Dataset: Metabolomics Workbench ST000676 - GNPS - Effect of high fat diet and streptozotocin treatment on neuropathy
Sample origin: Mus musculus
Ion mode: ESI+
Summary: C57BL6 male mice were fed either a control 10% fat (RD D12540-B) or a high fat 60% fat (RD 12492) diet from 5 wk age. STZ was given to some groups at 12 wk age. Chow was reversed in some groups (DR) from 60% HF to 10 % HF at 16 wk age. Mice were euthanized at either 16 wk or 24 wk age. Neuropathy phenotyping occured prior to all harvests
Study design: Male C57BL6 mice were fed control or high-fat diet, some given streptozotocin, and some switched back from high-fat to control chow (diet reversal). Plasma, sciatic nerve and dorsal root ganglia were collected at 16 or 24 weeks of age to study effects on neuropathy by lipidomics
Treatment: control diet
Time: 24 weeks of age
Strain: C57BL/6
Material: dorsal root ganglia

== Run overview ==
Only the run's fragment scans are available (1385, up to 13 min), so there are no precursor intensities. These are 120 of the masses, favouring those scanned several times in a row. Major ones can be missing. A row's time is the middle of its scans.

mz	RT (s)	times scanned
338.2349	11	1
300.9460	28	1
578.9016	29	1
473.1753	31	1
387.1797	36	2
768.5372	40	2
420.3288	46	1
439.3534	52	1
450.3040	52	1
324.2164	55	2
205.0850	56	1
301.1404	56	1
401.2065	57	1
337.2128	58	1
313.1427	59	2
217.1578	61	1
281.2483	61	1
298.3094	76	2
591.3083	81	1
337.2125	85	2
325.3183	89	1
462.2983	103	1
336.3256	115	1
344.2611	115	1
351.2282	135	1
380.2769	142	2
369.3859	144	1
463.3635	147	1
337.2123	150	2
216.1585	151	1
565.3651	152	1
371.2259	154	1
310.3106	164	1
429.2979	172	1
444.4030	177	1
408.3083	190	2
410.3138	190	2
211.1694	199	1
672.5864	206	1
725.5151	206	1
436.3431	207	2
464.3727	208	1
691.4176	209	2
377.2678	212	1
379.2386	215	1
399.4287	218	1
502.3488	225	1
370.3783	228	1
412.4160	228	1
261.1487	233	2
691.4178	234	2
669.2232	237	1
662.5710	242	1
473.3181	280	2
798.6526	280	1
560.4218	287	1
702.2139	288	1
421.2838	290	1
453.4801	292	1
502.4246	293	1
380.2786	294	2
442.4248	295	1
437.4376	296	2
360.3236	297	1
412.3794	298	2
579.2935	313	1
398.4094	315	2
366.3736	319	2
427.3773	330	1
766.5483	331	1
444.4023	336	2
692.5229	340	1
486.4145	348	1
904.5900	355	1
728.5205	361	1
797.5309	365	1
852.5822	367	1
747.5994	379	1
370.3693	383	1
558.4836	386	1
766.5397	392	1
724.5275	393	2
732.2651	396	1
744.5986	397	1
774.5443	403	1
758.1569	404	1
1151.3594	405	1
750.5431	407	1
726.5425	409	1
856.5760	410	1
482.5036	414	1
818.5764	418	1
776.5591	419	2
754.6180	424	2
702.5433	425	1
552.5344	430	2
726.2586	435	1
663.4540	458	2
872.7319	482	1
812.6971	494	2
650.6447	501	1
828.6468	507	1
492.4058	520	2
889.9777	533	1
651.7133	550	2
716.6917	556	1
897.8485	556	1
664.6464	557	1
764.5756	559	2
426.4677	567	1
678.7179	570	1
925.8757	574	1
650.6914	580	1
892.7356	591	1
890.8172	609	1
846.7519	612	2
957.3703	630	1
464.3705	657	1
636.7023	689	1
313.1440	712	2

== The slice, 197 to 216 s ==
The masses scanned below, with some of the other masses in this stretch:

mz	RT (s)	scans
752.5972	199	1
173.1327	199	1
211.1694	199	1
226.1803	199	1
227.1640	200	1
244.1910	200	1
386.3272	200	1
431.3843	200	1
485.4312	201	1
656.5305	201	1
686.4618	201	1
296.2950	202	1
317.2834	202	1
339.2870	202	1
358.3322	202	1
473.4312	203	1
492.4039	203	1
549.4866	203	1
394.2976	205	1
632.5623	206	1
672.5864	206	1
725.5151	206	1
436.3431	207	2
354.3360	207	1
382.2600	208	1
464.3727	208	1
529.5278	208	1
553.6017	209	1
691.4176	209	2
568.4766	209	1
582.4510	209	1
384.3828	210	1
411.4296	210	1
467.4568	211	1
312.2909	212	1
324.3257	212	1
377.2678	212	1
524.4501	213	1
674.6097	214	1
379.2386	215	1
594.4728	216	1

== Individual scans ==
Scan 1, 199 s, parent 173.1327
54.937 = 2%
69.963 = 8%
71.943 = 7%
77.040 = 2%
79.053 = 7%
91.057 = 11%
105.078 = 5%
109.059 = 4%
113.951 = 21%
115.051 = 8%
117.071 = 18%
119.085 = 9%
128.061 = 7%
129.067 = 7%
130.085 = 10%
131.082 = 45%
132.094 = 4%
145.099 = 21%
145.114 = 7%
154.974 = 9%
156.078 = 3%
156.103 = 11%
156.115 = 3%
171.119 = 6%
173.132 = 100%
Best ion formula, uncertain: C13H17+. Possibly formed in the source.

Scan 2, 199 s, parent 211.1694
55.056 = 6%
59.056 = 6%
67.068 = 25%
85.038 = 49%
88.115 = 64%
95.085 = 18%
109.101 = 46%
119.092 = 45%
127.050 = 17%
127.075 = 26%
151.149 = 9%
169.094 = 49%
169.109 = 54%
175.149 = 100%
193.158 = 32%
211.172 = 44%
Precursor loses 2 H2O to 175.149. By mass alone: 151.149 C11H19+, 109.101 C8H13+.

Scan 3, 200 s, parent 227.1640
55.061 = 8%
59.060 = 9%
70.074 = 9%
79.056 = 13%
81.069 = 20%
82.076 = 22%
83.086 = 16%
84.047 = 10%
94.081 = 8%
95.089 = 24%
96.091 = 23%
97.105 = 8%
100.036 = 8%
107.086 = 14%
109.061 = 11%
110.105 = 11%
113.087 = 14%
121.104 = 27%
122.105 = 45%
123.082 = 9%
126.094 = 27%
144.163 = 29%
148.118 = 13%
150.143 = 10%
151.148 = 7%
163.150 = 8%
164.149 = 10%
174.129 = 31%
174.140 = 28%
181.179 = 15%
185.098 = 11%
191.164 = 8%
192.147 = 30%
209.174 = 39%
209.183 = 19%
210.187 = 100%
Best ion formula, uncertain: C13H23O3+. This ion alone may not settle the call. Some main peaks are unassigned, so the spectrum may be mixed.

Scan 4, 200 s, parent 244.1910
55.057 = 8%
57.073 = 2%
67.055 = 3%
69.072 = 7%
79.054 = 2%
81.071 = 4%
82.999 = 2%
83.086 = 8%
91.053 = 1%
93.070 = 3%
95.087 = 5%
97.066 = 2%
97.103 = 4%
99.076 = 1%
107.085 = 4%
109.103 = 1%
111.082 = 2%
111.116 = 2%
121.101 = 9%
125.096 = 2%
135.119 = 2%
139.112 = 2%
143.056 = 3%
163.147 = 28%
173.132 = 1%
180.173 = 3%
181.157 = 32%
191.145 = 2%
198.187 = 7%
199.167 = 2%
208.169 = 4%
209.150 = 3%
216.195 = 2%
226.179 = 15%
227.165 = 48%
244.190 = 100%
Ion formula C13H26NO3+; adduct and structure open. Confidence 1.00. Class: Fatty Acyls.
Peak assignments: 67.055 C5H7+; 79.054 C6H7+; 81.071 C6H9+; 83.086 C6H11+; 93.070 C7H9+; 97.066 C6H9O+; 107.085 C8H11+; 121.101 C9H13+; 125.096 C8H13O+; 163.147 C12H19+; 198.187 C12H24NO+; 208.169 C13H22NO+; 226.179 C13H24NO2+; 227.165 C13H23O3+; 244.190 precursor

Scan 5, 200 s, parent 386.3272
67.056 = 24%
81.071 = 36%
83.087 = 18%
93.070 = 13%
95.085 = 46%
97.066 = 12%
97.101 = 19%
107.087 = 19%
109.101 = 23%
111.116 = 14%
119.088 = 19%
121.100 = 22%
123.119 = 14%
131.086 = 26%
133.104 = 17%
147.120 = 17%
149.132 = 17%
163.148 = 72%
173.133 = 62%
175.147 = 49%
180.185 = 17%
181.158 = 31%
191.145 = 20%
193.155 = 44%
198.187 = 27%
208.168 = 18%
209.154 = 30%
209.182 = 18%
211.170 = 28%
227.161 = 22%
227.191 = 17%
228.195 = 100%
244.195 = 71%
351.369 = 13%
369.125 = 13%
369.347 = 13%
By mass alone: 173.133 C13H17+, 163.148 C12H19+, 149.132 C11H17+, 131.086 C10H11+, 109.101 C8H13+, 107.087 C8H11+, 97.101 C7H13+, 95.085 C7H11+, 93.070 C7H9+, 83.087 C6H11+, 81.071 C6H9+.

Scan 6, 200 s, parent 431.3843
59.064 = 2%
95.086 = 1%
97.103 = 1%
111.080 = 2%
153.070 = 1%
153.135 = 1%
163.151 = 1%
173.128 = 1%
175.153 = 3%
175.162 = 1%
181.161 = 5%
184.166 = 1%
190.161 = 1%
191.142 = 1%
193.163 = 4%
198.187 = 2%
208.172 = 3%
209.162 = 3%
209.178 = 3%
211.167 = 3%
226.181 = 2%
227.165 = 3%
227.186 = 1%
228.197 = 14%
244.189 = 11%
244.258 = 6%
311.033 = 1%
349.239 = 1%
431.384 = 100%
By mass alone: 97.103 C7H13+, 95.086 C7H11+.

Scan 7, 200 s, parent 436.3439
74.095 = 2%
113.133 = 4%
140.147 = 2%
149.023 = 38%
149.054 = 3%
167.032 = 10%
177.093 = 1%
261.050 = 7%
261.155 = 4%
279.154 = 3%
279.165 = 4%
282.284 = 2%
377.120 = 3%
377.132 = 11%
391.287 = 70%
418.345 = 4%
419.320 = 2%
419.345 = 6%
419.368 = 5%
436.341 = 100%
C26H46NO4+; most likely C26H42O4 as [M+NH4]+. No structure assigned. A better scan would help confirm this. Confidence 0.73.
Peak assignments: 113.133 C8H17+; 149.023 C8H5O3+; 391.287 C24H39O4+; 436.341 precursor

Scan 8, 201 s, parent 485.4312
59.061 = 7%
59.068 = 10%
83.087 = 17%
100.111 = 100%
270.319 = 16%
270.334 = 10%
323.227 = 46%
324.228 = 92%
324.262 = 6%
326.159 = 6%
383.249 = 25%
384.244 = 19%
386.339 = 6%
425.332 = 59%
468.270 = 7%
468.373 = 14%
By mass alone: 100.111 C6H14N+, 83.087 C6H11+, 59.061 C2H7N2+.

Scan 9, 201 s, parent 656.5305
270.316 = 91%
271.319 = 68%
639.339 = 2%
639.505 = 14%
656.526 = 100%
Best ion formula, uncertain: C34H74NO10+. Confidence 0.79.
Peak assignments: 270.316 C18H40N+; 639.505 C34H71O10+; 656.526 precursor

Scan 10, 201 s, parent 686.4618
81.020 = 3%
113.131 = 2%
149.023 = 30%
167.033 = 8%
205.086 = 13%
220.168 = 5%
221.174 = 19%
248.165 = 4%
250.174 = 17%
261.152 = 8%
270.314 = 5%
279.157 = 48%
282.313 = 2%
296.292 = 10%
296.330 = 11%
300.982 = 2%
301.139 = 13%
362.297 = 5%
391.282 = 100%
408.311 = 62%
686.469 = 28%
Best ion formula, uncertain: C40H64NO8+. This ion alone may not settle the call. Confidence 0.68.
Peak assignments: 149.023 C8H5O3+; 205.086 C12H13O3+; 220.168 C14H22NO+; 221.174 C11H25O4+; 270.314 C18H40N+; 279.157 C16H23O4+; 296.330 C20H42N+; 391.282 C24H39O4+; 408.311 C24H42NO4+; 686.469 precursor

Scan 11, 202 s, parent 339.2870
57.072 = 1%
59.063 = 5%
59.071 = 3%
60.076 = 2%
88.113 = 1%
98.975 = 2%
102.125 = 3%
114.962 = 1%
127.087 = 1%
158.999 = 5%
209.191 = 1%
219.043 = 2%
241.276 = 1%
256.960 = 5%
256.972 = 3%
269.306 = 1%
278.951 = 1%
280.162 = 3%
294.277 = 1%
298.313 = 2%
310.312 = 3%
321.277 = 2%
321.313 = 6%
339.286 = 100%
Precursor loses H2O to 321.277. By mass alone: 88.113 C5H14N+.

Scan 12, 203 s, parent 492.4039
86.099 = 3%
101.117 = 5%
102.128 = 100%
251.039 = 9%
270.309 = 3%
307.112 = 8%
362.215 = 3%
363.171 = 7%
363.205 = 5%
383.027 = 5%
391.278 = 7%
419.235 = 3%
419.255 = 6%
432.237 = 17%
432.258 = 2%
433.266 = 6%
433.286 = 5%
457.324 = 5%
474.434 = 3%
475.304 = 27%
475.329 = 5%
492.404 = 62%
Best ion formula, uncertain: C30H54NO4+. A better scan would help confirm this. Confidence 0.80.

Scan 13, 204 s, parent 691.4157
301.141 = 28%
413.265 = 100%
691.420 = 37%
Best ion formula, uncertain: C40H60NaO8+. A better scan would help confirm this. Confidence 0.89.
Peak assignments: 301.141 C16H22NaO4+; 413.265 C24H38NaO4+; 691.420 precursor

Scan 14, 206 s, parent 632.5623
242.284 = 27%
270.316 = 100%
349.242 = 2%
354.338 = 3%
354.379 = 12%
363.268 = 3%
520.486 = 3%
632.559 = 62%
Candidate ion formulas, none certain: C40H74NO4+ 0.76. Assuming C40H74NO4+: assigned ions: 270.316 C18H40N+, 242.284 C16H36N+.

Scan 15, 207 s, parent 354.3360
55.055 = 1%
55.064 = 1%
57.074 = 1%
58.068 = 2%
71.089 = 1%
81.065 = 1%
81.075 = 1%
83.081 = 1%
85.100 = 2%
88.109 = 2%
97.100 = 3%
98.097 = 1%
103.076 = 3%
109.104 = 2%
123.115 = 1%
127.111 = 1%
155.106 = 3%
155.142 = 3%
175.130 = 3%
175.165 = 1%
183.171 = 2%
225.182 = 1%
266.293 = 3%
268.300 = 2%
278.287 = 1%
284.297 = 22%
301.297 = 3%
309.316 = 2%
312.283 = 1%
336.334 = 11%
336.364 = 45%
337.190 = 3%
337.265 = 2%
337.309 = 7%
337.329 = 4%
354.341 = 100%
Precursor loses NH3 to 337.309. By mass alone: 103.076 C5H11O2+, 97.100 C7H13+.

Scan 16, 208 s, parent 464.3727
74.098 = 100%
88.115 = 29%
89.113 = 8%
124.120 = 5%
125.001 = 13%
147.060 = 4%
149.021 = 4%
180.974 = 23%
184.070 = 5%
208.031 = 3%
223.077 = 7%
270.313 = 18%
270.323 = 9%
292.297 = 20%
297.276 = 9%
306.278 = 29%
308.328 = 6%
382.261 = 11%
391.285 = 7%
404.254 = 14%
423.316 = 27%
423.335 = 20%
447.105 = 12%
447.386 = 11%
Best ion formula, uncertain: C28H50NO4+. A better scan would help confirm this.

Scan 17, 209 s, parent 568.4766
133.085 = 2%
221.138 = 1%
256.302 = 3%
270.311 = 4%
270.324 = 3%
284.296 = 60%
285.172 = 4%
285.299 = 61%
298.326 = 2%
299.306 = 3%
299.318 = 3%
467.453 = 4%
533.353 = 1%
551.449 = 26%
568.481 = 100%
Best ion formula, uncertain: C30H66NO8+. A better scan would help confirm this. Confidence 0.68.
Peak assignments: 284.296 C18H38NO+; 285.172 C15H25O5+; 551.449 C30H63O8+; 568.481 precursor

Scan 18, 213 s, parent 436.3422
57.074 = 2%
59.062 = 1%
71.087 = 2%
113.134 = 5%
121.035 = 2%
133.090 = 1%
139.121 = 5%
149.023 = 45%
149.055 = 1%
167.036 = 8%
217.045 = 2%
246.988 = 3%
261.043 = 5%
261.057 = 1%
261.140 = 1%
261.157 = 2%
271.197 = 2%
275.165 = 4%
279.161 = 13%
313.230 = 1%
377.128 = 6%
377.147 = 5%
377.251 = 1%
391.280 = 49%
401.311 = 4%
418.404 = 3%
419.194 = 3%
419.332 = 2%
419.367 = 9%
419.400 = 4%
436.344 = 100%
Best ion formula, uncertain: C26H46NO4+. A better scan would help confirm this.

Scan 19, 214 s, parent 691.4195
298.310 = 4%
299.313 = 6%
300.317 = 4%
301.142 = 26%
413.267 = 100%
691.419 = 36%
C40H60NaO8+; most likely C40H60O8 as [M+Na]+. No structure assigned. Confidence 0.78.
Chance of each structure for C40H60O8 [M+Na]+: 16% CCC(C)C(=O)c1c(O)c(CC=C(C)C)c(O)c(C(CCCCC(C)C)c2c(O)c(CC=C(C)C)c(O)c(C(O)C(C)CC)c2O)c1O (in silico); 84% something else

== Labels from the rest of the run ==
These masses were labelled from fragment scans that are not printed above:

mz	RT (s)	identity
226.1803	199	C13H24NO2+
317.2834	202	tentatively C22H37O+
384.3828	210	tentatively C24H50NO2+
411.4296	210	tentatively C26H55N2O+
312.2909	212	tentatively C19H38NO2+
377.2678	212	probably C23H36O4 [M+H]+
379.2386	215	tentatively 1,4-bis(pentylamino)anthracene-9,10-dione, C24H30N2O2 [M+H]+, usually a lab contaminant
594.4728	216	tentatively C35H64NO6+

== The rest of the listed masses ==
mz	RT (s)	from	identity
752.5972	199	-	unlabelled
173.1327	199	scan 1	tentatively C13H17+
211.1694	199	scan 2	unlabelled
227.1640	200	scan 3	tentatively C13H23O3+ (the spectrum may be mixed)
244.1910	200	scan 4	C13H26NO3+
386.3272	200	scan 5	unlabelled
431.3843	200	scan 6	unlabelled
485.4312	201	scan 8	unlabelled
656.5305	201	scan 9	tentatively C34H74NO10+
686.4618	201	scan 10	tentatively C40H64NO8+
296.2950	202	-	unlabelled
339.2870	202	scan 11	unlabelled
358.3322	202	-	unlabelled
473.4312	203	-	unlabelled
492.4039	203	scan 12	tentatively C30H54NO4+
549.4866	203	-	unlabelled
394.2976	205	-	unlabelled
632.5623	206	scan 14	unlabelled
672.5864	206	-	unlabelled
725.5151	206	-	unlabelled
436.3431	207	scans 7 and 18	probably C26H42O4 [M+NH4]+
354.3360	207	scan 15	unlabelled
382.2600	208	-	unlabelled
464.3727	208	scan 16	tentatively C28H50NO4+
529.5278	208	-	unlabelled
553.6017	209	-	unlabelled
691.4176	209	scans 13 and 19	probably C40H60O8 [M+Na]+
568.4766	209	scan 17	tentatively C30H66NO8+
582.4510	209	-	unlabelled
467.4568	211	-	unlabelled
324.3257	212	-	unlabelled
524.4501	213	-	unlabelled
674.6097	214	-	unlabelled